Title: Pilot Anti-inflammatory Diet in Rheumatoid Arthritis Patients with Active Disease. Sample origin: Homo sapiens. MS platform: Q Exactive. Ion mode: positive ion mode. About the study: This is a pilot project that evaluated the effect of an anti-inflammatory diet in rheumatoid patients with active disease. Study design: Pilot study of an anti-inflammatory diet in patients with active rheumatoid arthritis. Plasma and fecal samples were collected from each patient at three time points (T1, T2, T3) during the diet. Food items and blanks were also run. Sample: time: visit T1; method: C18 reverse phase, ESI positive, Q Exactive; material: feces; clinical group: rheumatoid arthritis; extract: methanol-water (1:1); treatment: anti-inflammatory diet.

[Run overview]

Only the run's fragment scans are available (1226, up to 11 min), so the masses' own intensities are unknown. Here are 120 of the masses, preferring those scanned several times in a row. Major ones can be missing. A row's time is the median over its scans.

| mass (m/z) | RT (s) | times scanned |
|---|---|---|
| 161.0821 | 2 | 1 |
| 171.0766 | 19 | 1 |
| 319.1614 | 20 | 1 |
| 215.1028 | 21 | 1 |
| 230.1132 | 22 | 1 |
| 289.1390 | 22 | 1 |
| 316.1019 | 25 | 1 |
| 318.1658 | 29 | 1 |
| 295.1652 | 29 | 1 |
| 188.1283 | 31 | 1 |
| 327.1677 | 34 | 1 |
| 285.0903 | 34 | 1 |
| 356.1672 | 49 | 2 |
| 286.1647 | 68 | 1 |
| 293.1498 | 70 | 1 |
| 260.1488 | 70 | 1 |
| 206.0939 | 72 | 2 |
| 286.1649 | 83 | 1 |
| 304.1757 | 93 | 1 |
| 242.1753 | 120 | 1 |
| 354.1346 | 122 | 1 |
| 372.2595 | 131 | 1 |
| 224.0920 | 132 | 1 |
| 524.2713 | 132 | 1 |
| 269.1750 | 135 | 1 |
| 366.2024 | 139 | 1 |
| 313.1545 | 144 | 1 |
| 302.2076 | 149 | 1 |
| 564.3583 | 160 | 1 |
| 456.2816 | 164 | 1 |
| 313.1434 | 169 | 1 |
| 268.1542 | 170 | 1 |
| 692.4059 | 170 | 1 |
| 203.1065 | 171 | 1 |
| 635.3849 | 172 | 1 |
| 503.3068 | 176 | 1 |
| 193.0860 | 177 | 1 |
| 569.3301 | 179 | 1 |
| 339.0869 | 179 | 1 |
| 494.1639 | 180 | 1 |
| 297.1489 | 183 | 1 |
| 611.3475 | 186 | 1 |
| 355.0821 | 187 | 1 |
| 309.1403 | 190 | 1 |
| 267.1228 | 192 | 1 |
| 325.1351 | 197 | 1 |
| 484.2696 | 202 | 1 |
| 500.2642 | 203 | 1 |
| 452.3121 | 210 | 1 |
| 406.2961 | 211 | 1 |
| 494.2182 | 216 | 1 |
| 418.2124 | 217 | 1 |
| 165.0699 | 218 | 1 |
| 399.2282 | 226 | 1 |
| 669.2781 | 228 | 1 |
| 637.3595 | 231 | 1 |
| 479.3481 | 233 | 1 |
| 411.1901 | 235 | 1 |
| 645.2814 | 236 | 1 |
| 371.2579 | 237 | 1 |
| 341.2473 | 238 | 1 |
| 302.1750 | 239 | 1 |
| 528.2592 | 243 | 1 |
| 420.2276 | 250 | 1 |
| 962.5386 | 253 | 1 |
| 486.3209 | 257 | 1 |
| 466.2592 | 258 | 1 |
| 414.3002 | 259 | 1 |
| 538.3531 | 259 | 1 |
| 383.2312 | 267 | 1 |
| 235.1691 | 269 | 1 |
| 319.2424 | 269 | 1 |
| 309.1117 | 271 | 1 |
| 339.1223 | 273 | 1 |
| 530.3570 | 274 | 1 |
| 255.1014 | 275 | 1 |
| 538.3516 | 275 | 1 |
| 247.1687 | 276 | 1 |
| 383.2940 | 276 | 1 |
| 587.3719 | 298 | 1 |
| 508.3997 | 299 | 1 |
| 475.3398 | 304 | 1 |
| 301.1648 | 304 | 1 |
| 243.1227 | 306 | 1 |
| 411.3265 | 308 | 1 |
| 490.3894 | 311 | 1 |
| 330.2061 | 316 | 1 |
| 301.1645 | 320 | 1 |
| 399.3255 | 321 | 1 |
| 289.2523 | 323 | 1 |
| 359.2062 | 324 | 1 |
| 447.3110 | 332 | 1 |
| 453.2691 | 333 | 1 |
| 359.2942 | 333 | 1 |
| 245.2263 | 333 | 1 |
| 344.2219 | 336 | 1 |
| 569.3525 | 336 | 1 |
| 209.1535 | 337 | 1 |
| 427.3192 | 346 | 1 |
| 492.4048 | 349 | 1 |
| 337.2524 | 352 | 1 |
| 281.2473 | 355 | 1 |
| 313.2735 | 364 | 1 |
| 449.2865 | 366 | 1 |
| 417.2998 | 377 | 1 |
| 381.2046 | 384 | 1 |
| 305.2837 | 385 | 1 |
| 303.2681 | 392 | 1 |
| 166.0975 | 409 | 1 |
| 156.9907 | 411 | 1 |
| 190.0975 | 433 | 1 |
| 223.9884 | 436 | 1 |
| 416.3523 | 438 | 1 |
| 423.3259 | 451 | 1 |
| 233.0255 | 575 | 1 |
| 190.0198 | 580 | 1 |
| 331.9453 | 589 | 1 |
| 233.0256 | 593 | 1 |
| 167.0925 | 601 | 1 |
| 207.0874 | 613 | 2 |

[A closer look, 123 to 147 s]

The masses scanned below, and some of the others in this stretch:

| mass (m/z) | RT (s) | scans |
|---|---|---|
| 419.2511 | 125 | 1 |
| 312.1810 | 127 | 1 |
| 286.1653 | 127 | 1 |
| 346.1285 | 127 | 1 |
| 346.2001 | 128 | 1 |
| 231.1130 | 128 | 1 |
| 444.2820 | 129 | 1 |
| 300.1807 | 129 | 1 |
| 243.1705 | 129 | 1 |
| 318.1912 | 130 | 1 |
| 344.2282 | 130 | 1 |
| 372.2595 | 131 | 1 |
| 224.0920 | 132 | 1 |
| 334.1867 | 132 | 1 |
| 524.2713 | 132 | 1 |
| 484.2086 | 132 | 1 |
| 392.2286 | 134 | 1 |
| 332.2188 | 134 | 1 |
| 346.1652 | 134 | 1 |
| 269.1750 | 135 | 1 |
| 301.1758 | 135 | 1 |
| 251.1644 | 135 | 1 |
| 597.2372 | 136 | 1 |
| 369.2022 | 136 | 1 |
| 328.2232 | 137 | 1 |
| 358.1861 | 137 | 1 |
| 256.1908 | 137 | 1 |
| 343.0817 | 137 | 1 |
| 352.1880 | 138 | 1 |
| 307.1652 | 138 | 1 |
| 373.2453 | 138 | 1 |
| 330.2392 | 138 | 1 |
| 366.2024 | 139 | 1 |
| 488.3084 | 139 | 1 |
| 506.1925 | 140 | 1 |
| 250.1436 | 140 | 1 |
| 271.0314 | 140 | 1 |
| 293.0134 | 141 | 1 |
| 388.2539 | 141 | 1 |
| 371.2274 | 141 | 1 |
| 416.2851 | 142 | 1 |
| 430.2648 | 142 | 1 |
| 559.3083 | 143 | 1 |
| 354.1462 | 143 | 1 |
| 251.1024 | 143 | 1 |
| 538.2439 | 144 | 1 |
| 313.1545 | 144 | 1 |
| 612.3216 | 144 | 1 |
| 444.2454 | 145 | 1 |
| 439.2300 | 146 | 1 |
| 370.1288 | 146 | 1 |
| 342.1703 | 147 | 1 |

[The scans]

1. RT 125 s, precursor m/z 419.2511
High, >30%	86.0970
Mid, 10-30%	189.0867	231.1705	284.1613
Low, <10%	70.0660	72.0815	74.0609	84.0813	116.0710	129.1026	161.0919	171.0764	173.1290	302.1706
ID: C18H35N4O7+; most likely C18H34N4O7 as [M+H]+. No structure assigned.
Peak assignments:
  70.0660 = C4H8N+
  72.0815 = C4H10N+
  74.0609 = C3H8NO+
  84.0813 = C5H10N+
  86.0970 = C5H12N+
  116.0710 = C5H10NO2+
  129.1026 = C6H13N2O+
  161.0919 = C6H13N2O3+
  171.0764 = C7H11N2O3+
  173.1290 = C8H17N2O2+
  189.0867 = C7H13N2O4+
  231.1705 = C11H23N2O3+
  284.1613 = C13H22N3O4+
  302.1706 = C13H24N3O5+
Ranked candidates for C18H34N4O7 [M+H]+:
  6% CC(C)CC(NC(=O)C(CO)NC(=O)C(N)C(C)O)C(=O)NC(C(=O)O)C(C)C (in silico)
  5% CCC(C)C(NC(=O)C(CO)NC(=O)C(N)C(C)O)C(=O)NC(C(=O)O)C(C)C (in silico)
  89% not listed

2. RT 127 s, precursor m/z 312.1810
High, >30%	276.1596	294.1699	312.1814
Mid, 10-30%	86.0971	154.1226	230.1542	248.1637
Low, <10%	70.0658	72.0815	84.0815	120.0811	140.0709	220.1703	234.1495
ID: Composition C16H26NO5+; not identified further.
Peak assignments:
  70.0658 = C4H8N+
  72.0815 = C4H10N+
  84.0815 = C5H10N+
  86.0971 = C5H12N+
  120.0811 = C8H10N+
  140.0709 = C7H10NO2+
  154.1226 = C9H16NO+
  220.1703 = C14H22NO+ (C2H4O4 lost)
  230.1542 = C15H20NO+
  234.1495 = C14H20NO2+ (C2H6O3 lost)
  276.1596 = C16H22NO3+ (2 H2O lost)
  294.1699 = C16H24NO4+ (H2O lost)
  312.1814 = C16H26NO5+ (precursor)

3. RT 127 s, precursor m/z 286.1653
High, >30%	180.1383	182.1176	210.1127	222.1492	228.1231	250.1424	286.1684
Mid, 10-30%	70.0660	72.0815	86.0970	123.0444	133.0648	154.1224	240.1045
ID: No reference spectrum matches. Ranked ion formulas (unconfirmed): C14H24NO5+ 0.45. Neutral losses: CH2O2 + H2O to 222.1492, C5H8O4 to 154.1224. Small ions: 123.0444 C7H7O2+, 86.0970 C5H12N+. Commonly read as 86.0970 (leucine or isoleucine immonium), though other structures fit.

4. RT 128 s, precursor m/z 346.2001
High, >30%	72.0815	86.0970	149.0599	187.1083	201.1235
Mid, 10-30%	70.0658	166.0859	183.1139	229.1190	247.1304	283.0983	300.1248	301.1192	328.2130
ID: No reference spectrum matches. No confident formula. Small ions: 86.0970 C5H12N+. Commonly read as 86.0970 (leucine or isoleucine immonium), though other structures fit.

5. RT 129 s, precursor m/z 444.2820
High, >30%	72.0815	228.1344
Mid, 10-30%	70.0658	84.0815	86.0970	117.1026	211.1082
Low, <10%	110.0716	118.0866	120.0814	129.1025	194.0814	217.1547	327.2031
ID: C20H38N5O6+; most likely C20H37N5O6 as [M+H]+. No structure assigned.
Peak assignments:
  70.0658 = C4H8N+
  72.0815 = C4H10N+
  84.0815 = C5H10N+
  86.0970 = C5H12N+
  110.0716 = C5H8N3+
  117.1026 = C5H13N2O+
  118.0866 = C5H12NO2+
  120.0814 = C8H10N+
  129.1025 = C6H13N2O+
  194.0814 = C10H12NO3+
  211.1082 = C10H15N2O3+
  217.1547 = C10H21N2O3+
  228.1344 = C10H18N3O3+
  327.2031 = C15H27N4O4+
Ranked candidates for C20H37N5O6 [M+H]+:
  17% CC(C)C(N)C(=O)NC(CCC(N)=O)C(=O)NC(C(=O)NC(C(=O)O)C(C)C)C(C)C (in silico)
  83% not listed

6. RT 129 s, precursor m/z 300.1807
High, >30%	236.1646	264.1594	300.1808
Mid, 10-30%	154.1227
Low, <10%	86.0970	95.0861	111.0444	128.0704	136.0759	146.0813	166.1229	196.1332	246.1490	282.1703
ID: Composition C15H26NO5+; not identified further.
Peak assignments:
  86.0970 = C5H12N+
  95.0861 = C7H11+
  111.0444 = C6H7O2+
  128.0704 = C6H10NO2+
  136.0759 = C8H10NO+
  146.0813 = C6H12NO3+
  154.1227 = C9H16NO+
  166.1229 = C10H16NO+
  196.1332 = C11H18NO2+
  236.1646 = C14H22NO2+ (CH2O2 + H2O lost)
  246.1490 = C15H20NO2+ (3 H2O lost)
  264.1594 = C15H22NO3+ (2 H2O lost)
  282.1703 = C15H24NO4+ (H2O lost)
  300.1808 = C15H26NO5+ (precursor)

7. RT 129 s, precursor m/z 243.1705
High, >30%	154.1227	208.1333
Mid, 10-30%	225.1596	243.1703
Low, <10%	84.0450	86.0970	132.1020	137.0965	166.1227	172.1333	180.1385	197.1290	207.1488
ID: C12H23N2O3+; most likely C12H22N2O3 as [M+H]+. No structure assigned. Likely class: Carboxylic acids and derivatives.
Peak assignments:
  154.1227 = C9H16NO+ (C3H7NO2 lost)
  172.1333 = C9H18NO2+ (C3H5NO lost)
  208.1333 = C12H18NO2+ (H2O + NH3 lost)
  225.1596 = C12H21N2O2+ (H2O lost)
  243.1703 = C12H23N2O3+ (precursor)
Ranked candidates for C12H22N2O3 [M+H]+:
  19% CC(N)C(=O)NCC1(CC(=O)O)CCCCC1
  15% 2-[1-[(3-aminopropanoylamino)methyl]cyclohexyl]acetic acid, NCCC(=O)NCC1(CC(=O)O)CCCCC1
  66% not listed

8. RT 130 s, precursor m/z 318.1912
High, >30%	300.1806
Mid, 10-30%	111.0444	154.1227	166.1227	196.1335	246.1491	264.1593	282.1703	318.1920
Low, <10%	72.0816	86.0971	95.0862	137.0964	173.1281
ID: C15H28NO6+; most likely C15H27NO6 as [M+H]+. No structure assigned.
Peak assignments:
  72.0816 = C4H10N+
  86.0971 = C5H12N+
  111.0444 = C6H7O2+
  154.1227 = C9H16NO+
  166.1227 = C10H16NO+
  196.1335 = C11H18NO2+
  246.1491 = C15H20NO2+
  264.1593 = C15H22NO3+ (3 H2O lost)
  282.1703 = C15H24NO4+ (2 H2O lost)
  300.1806 = C15H26NO5+ (H2O lost)
  318.1920 = C15H28NO6+ (precursor)

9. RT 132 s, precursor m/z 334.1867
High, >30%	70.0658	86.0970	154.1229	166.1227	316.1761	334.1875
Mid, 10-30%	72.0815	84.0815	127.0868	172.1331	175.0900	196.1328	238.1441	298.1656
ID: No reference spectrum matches. Ranked ion formulas (unconfirmed): C15H28NO7+ 0.84. If right, neutral C15H27NO7, [M+H]+. If C15H28NO7+: fragments: 316.1761 C15H26NO6+, 298.1656 C15H24NO5+, 238.1441 C13H20NO3+, 196.1328 C11H18NO2+, 172.1331 C9H18NO2+, 166.1227 C10H16NO+, 154.1229 C9H16NO+, 86.0970 C5H12N+, 84.0815 C5H10N+, 72.0815 C4H10N+, 70.0658 C4H8N+. Neutral losses: H2O to 316.1761, 2 H2O to 298.1656, C6H10O5 to 172.1331, C6H12O6 to 154.1229.

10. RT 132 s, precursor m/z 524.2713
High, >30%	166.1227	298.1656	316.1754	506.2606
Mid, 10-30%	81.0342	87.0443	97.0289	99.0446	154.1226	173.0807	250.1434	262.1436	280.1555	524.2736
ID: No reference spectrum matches. Ranked ion formulas (unconfirmed): C23H42NO12+ 0.75. If C23H42NO12+: assigned product ions: 506.2606 C23H40NO11+, 316.1754 C15H26NO6+, 298.1656 C15H24NO5+, 280.1555 C15H22NO4+, 262.1436 C15H20NO3+, 250.1434 C14H20NO3+, 173.0807 C8H13O4+, 166.1227 C10H16NO+, 154.1226 C9H16NO+, 99.0446 C5H7O2+, 97.0289 C5H5O2+, 87.0443 C4H7O2+, 81.0342 C5H5O+. Neutral losses: H2O to 506.2606.

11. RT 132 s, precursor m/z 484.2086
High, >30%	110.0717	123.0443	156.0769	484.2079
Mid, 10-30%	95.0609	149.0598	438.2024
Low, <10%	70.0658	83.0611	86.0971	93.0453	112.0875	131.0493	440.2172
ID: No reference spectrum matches. Ranked ion formulas (unconfirmed): C25H30N3O7+ 0.20. Small ions: 156.0769 C6H10N3O2+, 123.0443 C7H7O2+, 112.0875 C5H10N3+, 110.0717 C5H8N3+, 95.0609 C5H7N2+. Commonly read as 110.0717 (histidine immonium), though other structures fit.

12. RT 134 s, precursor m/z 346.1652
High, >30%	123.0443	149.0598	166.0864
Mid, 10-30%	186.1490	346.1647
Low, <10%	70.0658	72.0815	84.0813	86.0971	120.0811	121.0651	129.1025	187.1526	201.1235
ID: Composition C19H24NO5+; not identified further.
Peak assignments:
  86.0971 = C5H12N+
  123.0443 = C7H7O2+
  149.0598 = C9H9O2+
  166.0864 = C9H12NO2+
  346.1647 = C19H24NO5+ (precursor)

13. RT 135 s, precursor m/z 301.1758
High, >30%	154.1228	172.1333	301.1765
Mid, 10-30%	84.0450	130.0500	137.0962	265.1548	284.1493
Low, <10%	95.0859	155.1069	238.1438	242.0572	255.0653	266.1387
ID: C14H25N2O5+; most likely C14H24N2O5 as [M+H]+. No structure assigned. Likely class: Carboxylic acids and derivatives.
Peak assignments:
  84.0450 = C4H6NO+
  130.0500 = C5H8NO3+
  137.0962 = C9H13O+
  154.1228 = C9H16NO+
  172.1333 = C9H18NO2+
  238.1438 = C13H20NO3+ (CH5NO2 lost)
  265.1548 = C14H21N2O3+ (2 H2O lost)
  266.1387 = C14H20NO4+ (H2O + NH3 lost)
  284.1493 = C14H22NO5+ (NH3 lost)
  301.1765 = C14H25N2O5+ (precursor)
Ranked candidates for C14H24N2O5 [M+H]+:
  22% NC(CCC(=O)NCC1(CC(=O)O)CCCCC1)C(=O)O (in silico)
  78% not listed

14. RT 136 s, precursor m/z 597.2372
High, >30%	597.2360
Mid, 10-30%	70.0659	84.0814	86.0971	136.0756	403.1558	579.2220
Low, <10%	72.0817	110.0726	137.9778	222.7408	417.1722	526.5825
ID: Tentative composition C30H37N4O7S+.
Peak assignments:
  70.0659 = C4H8N+
  72.0817 = C4H10N+
  84.0814 = C5H10N+
  86.0971 = C5H12N+
  136.0756 = C8H10NO+
  403.1558 = C25H23O5+
  597.2360 = C30H37N4O7S+ (precursor)

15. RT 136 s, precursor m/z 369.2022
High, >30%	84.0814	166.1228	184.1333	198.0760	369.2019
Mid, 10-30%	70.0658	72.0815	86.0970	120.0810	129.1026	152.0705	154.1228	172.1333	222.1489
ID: Tentative composition C18H29N2O6+. Another ion of the same compound would help confirm this.
Peak assignments:
  70.0658 = C4H8N+
  72.0815 = C4H10N+
  84.0814 = C5H10N+
  86.0970 = C5H12N+
  120.0810 = C8H10N+
  129.1026 = C6H13N2O+
  152.0705 = C8H10NO2+
  154.1228 = C9H16NO+
  166.1228 = C10H16NO+
  172.1333 = C9H18NO2+
  184.1333 = C10H18NO2+
  198.0760 = C9H12NO4+
  222.1489 = C13H20NO2+
  369.2019 = C18H29N2O6+ (precursor)

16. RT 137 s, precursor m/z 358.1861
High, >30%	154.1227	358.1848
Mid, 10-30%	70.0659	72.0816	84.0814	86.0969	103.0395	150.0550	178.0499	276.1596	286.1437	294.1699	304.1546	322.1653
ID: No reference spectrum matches. Ranked ion formulas (unconfirmed): C17H28NO7+ 0.73. If C17H28NO7+: peaks explained: 322.1653 C17H24NO5+, 304.1546 C17H22NO4+, 294.1699 C16H24NO4+, 286.1437 C17H20NO3+, 276.1596 C16H22NO3+, 178.0499 C9H8NO3+, 154.1227 C9H16NO+, 150.0550 C8H8NO2+, 103.0395 C4H7O3+. Neutral losses: 2 H2O to 322.1653, 3 H2O to 304.1546, CH2O2 + H2O to 294.1699.

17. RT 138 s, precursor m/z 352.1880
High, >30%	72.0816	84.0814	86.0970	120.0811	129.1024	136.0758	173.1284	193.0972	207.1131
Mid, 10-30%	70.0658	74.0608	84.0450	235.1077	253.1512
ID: C17H26N3O5+; most likely C17H25N3O5 as [M+H]+. No structure assigned.
Peak assignments:
  70.0658 = C4H8N+
  72.0816 = C4H10N+
  74.0608 = C3H8NO+
  84.0450 = C4H6NO+
  84.0814 = C5H10N+
  86.0970 = C5H12N+
  120.0811 = C8H10N+
  129.1024 = C6H13N2O+
  136.0758 = C8H10NO+
  173.1284 = C8H17N2O2+
  193.0972 = C10H13N2O2+
  207.1131 = C11H15N2O2+
  235.1077 = C12H15N2O3+

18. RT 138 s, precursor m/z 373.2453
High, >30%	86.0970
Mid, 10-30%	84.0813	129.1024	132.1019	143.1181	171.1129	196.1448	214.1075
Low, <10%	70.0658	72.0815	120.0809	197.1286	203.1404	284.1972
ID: C17H33N4O5+; most likely C17H32N4O5 as [M+H]+. No structure assigned.
Peak assignments:
  70.0658 = C4H8N+
  72.0815 = C4H10N+
  84.0813 = C5H10N+
  86.0970 = C5H12N+
  120.0809 = C8H10N+
  129.1024 = C6H13N2O+
  132.1019 = C6H14NO2+
  143.1181 = C7H15N2O+
  171.1129 = C8H15N2O2+
  196.1448 = C10H18N3O+
  197.1286 = C10H17N2O2+
  214.1075 = C10H16NO4+
  284.1972 = C14H26N3O3+ (C3H7NO2 lost)

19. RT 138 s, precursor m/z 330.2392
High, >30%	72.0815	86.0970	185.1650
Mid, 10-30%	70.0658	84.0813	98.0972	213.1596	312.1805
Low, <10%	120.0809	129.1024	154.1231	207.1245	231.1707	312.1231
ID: C16H32N3O4+; most likely C16H31N3O4 as [M+H]+. No structure assigned.
Peak assignments:
  70.0658 = C4H8N+
  72.0815 = C4H10N+
  84.0813 = C5H10N+
  86.0970 = C5H12N+
  98.0972 = C6H12N+
  120.0809 = C8H10N+
  129.1024 = C6H13N2O+
  154.1231 = C9H16NO+
  185.1650 = C10H21N2O+
  213.1596 = C11H21N2O2+
  231.1707 = C11H23N2O3+ (C5H9NO lost)
Ranked candidates for C16H31N3O4 [M+H]+:
  11% Leu-Val-Val, CC(C)CC(N)C(=O)NC(C(=O)NC(C(=O)O)C(C)C)C(C)C
  5% Ile-Val-Val, CCC(C)C(N)C(=O)NC(C(=O)NC(C(=O)O)C(C)C)C(C)C
  5% Val-Ile-Val, CCC(C)C(NC(=O)C(N)C(C)C)C(=O)NC(C(=O)O)C(C)C
  3% Val-Leu-Val, CC(C)CC(NC(=O)C(N)C(C)C)C(=O)NC(C(=O)O)C(C)C
  76% not listed

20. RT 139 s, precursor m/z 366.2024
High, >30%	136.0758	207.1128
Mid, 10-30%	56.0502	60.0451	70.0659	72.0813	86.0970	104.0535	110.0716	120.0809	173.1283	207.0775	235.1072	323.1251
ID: [M+H]+ of C18H27N3O5; a weak lead is Ala-Tyr-Ile, CCC(C)C(NC(=O)C(Cc1ccc(O)cc1)NC(=O)C(C)N)C(=O)O or something close to it.
Peak assignments:
  56.0502 = C3H6N+
  60.0451 = C2H6NO+
  70.0659 = C4H8N+
  72.0813 = C4H10N+
  86.0970 = C5H12N+
  110.0716 = C5H8N3+
  120.0809 = C8H10N+
  136.0758 = C8H10NO+
  173.1283 = C8H17N2O2+
  207.0775 = C10H11N2O3+
  207.1128 = C11H15N2O2+
  235.1072 = C12H15N2O3+

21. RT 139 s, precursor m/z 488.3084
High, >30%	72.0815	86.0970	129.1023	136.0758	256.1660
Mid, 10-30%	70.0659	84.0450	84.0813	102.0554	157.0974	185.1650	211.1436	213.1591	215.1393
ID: C22H42N5O7+; most likely C22H41N5O7 as [M+H]+. No structure assigned.
Peak assignments:
  70.0659 = C4H8N+
  72.0815 = C4H10N+
  84.0450 = C4H6NO+
  84.0813 = C5H10N+
  86.0970 = C5H12N+
  102.0554 = C4H8NO2+
  129.1023 = C6H13N2O+
  136.0758 = C8H10NO+
  157.0974 = C7H13N2O2+
  185.1650 = C10H21N2O+
  211.1436 = C11H19N2O2+
  215.1393 = C10H19N2O3+
  256.1660 = C12H22N3O3+

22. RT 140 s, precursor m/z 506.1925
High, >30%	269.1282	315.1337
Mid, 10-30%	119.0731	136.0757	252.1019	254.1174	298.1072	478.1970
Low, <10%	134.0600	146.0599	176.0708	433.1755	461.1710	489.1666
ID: C27H28N3O7+; most likely C27H27N3O7 as [M+H]+. No structure assigned. Likely class: Carboxylic acids and derivatives.
Peak assignments:
  119.0731 = C8H9N+•
  136.0757 = C8H10NO+
  146.0599 = C9H8NO+
  252.1019 = C16H14NO2+
  254.1174 = C16H16NO2+
  269.1282 = C16H17N2O2+
  298.1072 = C17H16NO4+
  315.1337 = C17H19N2O4+
  433.1755 = C25H25N2O5+ (C2H3NO2 lost)
  461.1710 = C26H25N2O6+ (CH3NO lost)
  478.1970 = C26H28N3O6+ (CO lost)
  489.1666 = C27H25N2O7+ (NH3 lost)
Ranked candidates for C27H27N3O7 [M+H]+:
  14% NC1Cc2ccc(O)c(c2)Oc2ccc(cc2)CC(C(=O)O)NC(=O)C(Cc2ccc(O)cc2)NC1=O (in silico)
  3% NC1Cc2ccc(cc2)Oc2cc(ccc2O)CC(C(=O)O)N=C(O)C(Cc2ccc(O)cc2)N=C1O (in silico)
  83% not listed

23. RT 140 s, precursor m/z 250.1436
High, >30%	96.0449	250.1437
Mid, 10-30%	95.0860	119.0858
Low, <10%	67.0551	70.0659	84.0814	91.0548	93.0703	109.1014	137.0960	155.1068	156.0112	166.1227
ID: Composition C14H20NO3+; not identified further.
Peak assignments:
  91.0548 = C7H7+
  93.0703 = C7H9+
  95.0860 = C7H11+
  96.0449 = C5H6NO+
  109.1014 = C8H13+
  119.0858 = C9H11+
  137.0960 = C9H13O+
  155.1068 = C9H15O2+ (C5H5NO lost)
  166.1227 = C10H16NO+ (C4H4O2 lost)
  250.1437 = C14H20NO3+ (precursor)

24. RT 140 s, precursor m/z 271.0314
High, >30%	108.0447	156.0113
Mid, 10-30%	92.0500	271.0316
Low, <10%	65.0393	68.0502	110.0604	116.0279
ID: Neutral formula C9H10N4O2S2 ([M+H]+); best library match sulfamethizole, SMILES Cc1nnc(NS(=O)(=O)c2ccc(N)cc2)s1. (Benzene and substituted derivatives).
Peak assignments:
  65.0393 = C5H5+
  68.0502 = C4H6N+
  92.0500 = C6H6N+ (piece *c1ccc(N)cc1)
  108.0447 = C6H6NO+
  110.0604 = C6H8NO+
  116.0279 = C3H6N3S+
  156.0113 = C6H6NO2S+ (piece *S(=O)(=O)c1ccc(N)cc1)
  271.0316 = C9H11N4O2S2+ (precursor)

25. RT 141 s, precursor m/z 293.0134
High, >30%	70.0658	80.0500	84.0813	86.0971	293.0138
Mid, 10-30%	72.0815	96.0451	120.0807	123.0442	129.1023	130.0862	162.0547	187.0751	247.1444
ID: Elutes with scan 24, and together they fit one molecule, C9H10N4O2S2, as [M+H]+ there and [M+Na]+ here. That would make the ion C9H10N4NaO2S2+.

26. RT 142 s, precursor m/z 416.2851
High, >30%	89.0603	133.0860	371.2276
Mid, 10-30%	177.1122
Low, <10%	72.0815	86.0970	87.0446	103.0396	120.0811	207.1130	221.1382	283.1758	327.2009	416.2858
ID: C18H42NO9+; most likely C18H38O9 as [M+NH4]+. No structure assigned. Likely class: Organooxygen compounds.
Peak assignments:
  87.0446 = C4H7O2+
  89.0603 = C4H9O2+
  133.0860 = C6H13O3+
  177.1122 = C8H17O4+
  283.1758 = C12H27O7+
  371.2276 = C16H35O9+ (C2H7N lost)
  416.2858 = C18H42NO9+ (precursor)
Ranked candidates for C18H38O9 [M+NH4]+:
  41% 3,6,9,12,15,18,21,24-octaoxahexacosan-1-ol, CCOCCOCCOCCOCCOCCOCCOCCOCCO
  59% not listed

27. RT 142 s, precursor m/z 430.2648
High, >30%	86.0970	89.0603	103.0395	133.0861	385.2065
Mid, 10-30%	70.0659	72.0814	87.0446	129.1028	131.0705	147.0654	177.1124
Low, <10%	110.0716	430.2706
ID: Composition C18H40NO10+; not identified further. Likely class: Carboxylic acids and derivatives.
Peak assignments:
  87.0446 = C4H7O2+
  89.0603 = C4H9O2+
  103.0395 = C4H7O3+
  131.0705 = C6H11O3+
  133.0861 = C6H13O3+
  147.0654 = C6H11O4+
  177.1124 = C8H17O4+
  385.2065 = C16H33O10+ (C2H7N lost)

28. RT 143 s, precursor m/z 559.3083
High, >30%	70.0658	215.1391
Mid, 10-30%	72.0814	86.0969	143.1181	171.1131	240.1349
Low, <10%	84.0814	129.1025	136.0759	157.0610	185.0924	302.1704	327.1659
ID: C24H43N6O9+; most likely C24H42N6O9 as [M+H]+. No structure assigned. A better scan would help confirm this.
Peak assignments:
  70.0658 = C4H8N+
  72.0814 = C4H10N+
  84.0814 = C5H10N+
  86.0969 = C5H12N+
  129.1025 = C6H13N2O+
  136.0759 = C8H10NO+
  143.1181 = C7H15N2O+
  157.0610 = C6H9N2O3+
  171.1131 = C8H15N2O2+
  185.0924 = C8H13N2O3+
  215.1391 = C10H19N2O3+
  240.1349 = C11H18N3O3+

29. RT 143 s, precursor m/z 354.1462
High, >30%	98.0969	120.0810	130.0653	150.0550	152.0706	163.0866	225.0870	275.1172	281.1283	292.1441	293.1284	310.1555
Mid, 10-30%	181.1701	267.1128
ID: C19H20N3O4+; most likely C19H19N3O4 as [M+H]+. No structure assigned.
Peak assignments:
  98.0969 = C6H12N+
  120.0810 = C8H10N+
  130.0653 = C9H8N+
  150.0550 = C8H8NO2+
  152.0706 = C8H10NO2+
  163.0866 = C9H11N2O+
  225.0870 = C10H13N2O4+
  267.1128 = C16H15N2O2+ (C3H5NO2 lost)
  281.1283 = C17H17N2O2+ (C2H3NO2 lost)
  292.1441 = C18H18N3O+ (CH2O3 lost)
  293.1284 = C18H17N2O2+ (CH3NO2 lost)
  310.1555 = C18H20N3O2+ (CO2 lost)
Ranked candidates for C19H19N3O4 [M+H]+:
  46% Cc1ncc(CO)c(C2NC(C(=O)O)Cc3c2[nH]c2ccccc32)c1O
  9% Cc1ncc(CO)c(C=NC(Cc2c[nH]c3ccccc23)C(=O)O)c1O
  3% O=C(O)C1=CC(=CC=NC(Cc2c[nH]c3ccccc23)C(=O)O)CCN1
  42% not listed

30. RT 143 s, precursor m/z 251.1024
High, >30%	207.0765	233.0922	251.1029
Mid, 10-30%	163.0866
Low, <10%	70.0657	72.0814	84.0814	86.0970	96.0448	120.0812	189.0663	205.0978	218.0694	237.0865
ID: Composition C12H15N2O4+; not identified further.
Peak assignments:
  70.0657 = C4H8N+
  72.0814 = C4H10N+
  84.0814 = C5H10N+
  96.0448 = C5H6NO+
  163.0866 = C9H11N2O+ (C3H4O3 lost)
  205.0978 = C11H13N2O2+ (CH2O2 lost)
  207.0765 = C10H11N2O3+ (C2H4O lost)
  233.0922 = C12H13N2O3+ (H2O lost)
  237.0865 = C11H13N2O4+ (CH2 lost)
  251.1029 = C12H15N2O4+ (precursor)

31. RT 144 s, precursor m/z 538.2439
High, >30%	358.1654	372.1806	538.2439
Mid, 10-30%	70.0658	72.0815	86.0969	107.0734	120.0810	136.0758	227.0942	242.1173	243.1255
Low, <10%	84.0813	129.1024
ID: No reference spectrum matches. No confident formula. Small ions: 136.0758 C8H10NO+, 129.1024 C6H13N2O+, 120.0810 C8H10N+, 86.0969 C5H12N+, 84.0813 C5H10N+, 72.0815 C4H10N+. Commonly read as 86.0969 (leucine or isoleucine immonium), though other structures fit.

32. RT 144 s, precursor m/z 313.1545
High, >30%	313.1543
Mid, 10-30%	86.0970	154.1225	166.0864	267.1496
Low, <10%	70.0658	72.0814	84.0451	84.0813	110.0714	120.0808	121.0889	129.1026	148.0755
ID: C18H21N2O3+; most likely C18H20N2O3 as [M+H]+. No structure assigned. Likely class: Carboxylic acids and derivatives.
Peak assignments:
  70.0658 = C4H8N+
  72.0814 = C4H10N+
  84.0451 = C4H6NO+
  84.0813 = C5H10N+
  86.0970 = C5H12N+
  120.0808 = C8H10N+
  121.0889 = C8H11N+•
  129.1026 = C6H13N2O+
  148.0755 = C9H10NO+
  154.1225 = C9H16NO+
  166.0864 = C9H12NO2+
  267.1496 = C17H19N2O+ (CH2O2 lost)
  313.1543 = C18H21N2O3+ (precursor)
Ranked candidates for C18H20N2O3 [M+H]+:
  23% Phe-Phe, NC(Cc1ccccc1)C(=O)NC(Cc1ccccc1)C(=O)O
  77% not listed

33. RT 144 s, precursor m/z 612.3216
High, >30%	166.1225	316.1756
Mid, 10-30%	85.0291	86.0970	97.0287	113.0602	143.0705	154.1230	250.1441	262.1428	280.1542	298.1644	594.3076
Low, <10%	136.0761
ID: Composition C27H50NO14+; not identified further.
Peak assignments:
  85.0291 = C4H5O2+
  86.0970 = C5H12N+
  97.0287 = C5H5O2+
  113.0602 = C6H9O2+
  136.0761 = C8H10NO+
  143.0705 = C7H11O3+
  154.1230 = C9H16NO+
  166.1225 = C10H16NO+
  250.1441 = C14H20NO3+
  280.1542 = C15H22NO4+
  298.1644 = C15H24NO5+
  316.1756 = C15H26NO6+

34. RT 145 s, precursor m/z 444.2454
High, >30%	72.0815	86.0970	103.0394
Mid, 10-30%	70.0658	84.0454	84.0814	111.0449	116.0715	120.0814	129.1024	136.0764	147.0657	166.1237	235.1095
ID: Tentative composition C18H38NO11+. Likely class: Carboxylic acids and derivatives.
Peak assignments:
  103.0394 = C4H7O3+
  111.0449 = C6H7O2+
  147.0657 = C6H11O4+
  166.1237 = C10H16NO+

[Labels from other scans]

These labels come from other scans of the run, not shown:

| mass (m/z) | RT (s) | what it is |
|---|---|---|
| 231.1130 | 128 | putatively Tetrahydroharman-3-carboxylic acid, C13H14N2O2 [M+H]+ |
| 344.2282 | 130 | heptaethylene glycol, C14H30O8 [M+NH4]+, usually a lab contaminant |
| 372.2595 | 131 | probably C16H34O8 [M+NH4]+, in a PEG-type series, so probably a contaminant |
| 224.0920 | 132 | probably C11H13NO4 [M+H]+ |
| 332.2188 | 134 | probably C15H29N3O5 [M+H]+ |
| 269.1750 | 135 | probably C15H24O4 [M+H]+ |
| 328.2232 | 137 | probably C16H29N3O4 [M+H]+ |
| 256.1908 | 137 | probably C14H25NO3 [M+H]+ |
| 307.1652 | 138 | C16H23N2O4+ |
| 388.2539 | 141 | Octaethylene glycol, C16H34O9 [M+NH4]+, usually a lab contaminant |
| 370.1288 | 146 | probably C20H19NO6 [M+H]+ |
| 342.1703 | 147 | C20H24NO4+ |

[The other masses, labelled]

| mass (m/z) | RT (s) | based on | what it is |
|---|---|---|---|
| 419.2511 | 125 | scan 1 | probably C18H34N4O7 [M+H]+ |
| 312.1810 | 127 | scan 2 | C16H26NO5+ |
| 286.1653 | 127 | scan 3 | no label |
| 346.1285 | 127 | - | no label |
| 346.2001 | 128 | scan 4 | no label |
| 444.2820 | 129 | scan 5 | probably C20H37N5O6 [M+H]+ |
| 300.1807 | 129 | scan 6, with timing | probably [M+H-H2O]+ of the molecule that gives 318.1912 (C15H27NO6) |
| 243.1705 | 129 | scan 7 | probably C12H22N2O3 [M+H]+ |
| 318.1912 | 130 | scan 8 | probably C15H27NO6 [M+H]+ |
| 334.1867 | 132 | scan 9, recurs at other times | no label (perhaps background, or a peak's tail) |
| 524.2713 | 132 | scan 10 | no label |
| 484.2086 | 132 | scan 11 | no label |
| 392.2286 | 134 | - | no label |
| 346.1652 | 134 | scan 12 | C19H24NO5+ |
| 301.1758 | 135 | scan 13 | probably C14H24N2O5 [M+H]+ |
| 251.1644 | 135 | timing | probably [M+H-H2O]+ of the molecule that gives 269.1750 (C15H24O4) |
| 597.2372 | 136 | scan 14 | tentatively C30H37N4O7S+ |
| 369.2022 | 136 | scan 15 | tentatively C18H29N2O6+ |
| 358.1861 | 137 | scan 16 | no label |
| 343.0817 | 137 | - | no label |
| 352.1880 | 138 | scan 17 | probably C17H25N3O5 [M+H]+ |
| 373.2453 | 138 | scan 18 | probably C17H32N4O5 [M+H]+ |
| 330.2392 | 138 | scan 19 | probably C16H31N3O4 [M+H]+ |
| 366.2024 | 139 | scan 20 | tentatively Ala-Tyr-Ile or an isomer, C18H27N3O5 [M+H]+ |
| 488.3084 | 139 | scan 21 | probably C22H41N5O7 [M+H]+ |
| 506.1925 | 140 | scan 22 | probably C27H27N3O7 [M+H]+ |
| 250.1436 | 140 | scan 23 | C14H20NO3+ |
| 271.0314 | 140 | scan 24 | putatively sulfamethizole, C9H10N4O2S2 [M+H]+, often an added standard |
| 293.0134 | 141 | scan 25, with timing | probably [M+Na]+ of the molecule that gives 271.0314 (putatively sulfamethizole), often an added standard |
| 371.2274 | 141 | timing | probably [M+H]+ of the molecule that gives 388.2539 (Octaethylene glycol), usually a lab contaminant |
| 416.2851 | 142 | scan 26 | probably C18H38O9 [M+NH4]+, in a PEG-type series, so probably a contaminant |
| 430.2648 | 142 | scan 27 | C18H40NO10+ |
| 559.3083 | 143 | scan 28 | probably C24H42N6O9 [M+H]+ |
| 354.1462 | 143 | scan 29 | probably C19H19N3O4 [M+H]+ |
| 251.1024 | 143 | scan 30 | C12H15N2O4+ |
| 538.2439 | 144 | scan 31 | no label |
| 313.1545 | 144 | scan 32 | probably C18H20N2O3 [M+H]+ |
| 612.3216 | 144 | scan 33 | C27H50NO14+ |
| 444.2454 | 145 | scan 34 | tentatively C18H38NO11+ |
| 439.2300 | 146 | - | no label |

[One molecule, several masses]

- At 130 s, 2 masses probably come from one molecule, C15H27NO6: 318.1912 [M+H]+ and 300.1807 [M+H-H2O]+.
- At 135 s, 2 masses probably come from one molecule, C15H24O4: 269.1750 [M+H]+ and 251.1644 [M+H-H2O]+.
- At 140 s, 2 masses probably come from one molecule, putatively sulfamethizole (C9H10N4O2S2), often an added standard: 271.0314 [M+H]+ and 293.0134 [M+Na]+.
- At 141 s, 2 masses probably come from one molecule, Octaethylene glycol (C16H34O9), usually a lab contaminant: 388.2539 [M+NH4]+ and 371.2274 [M+H]+.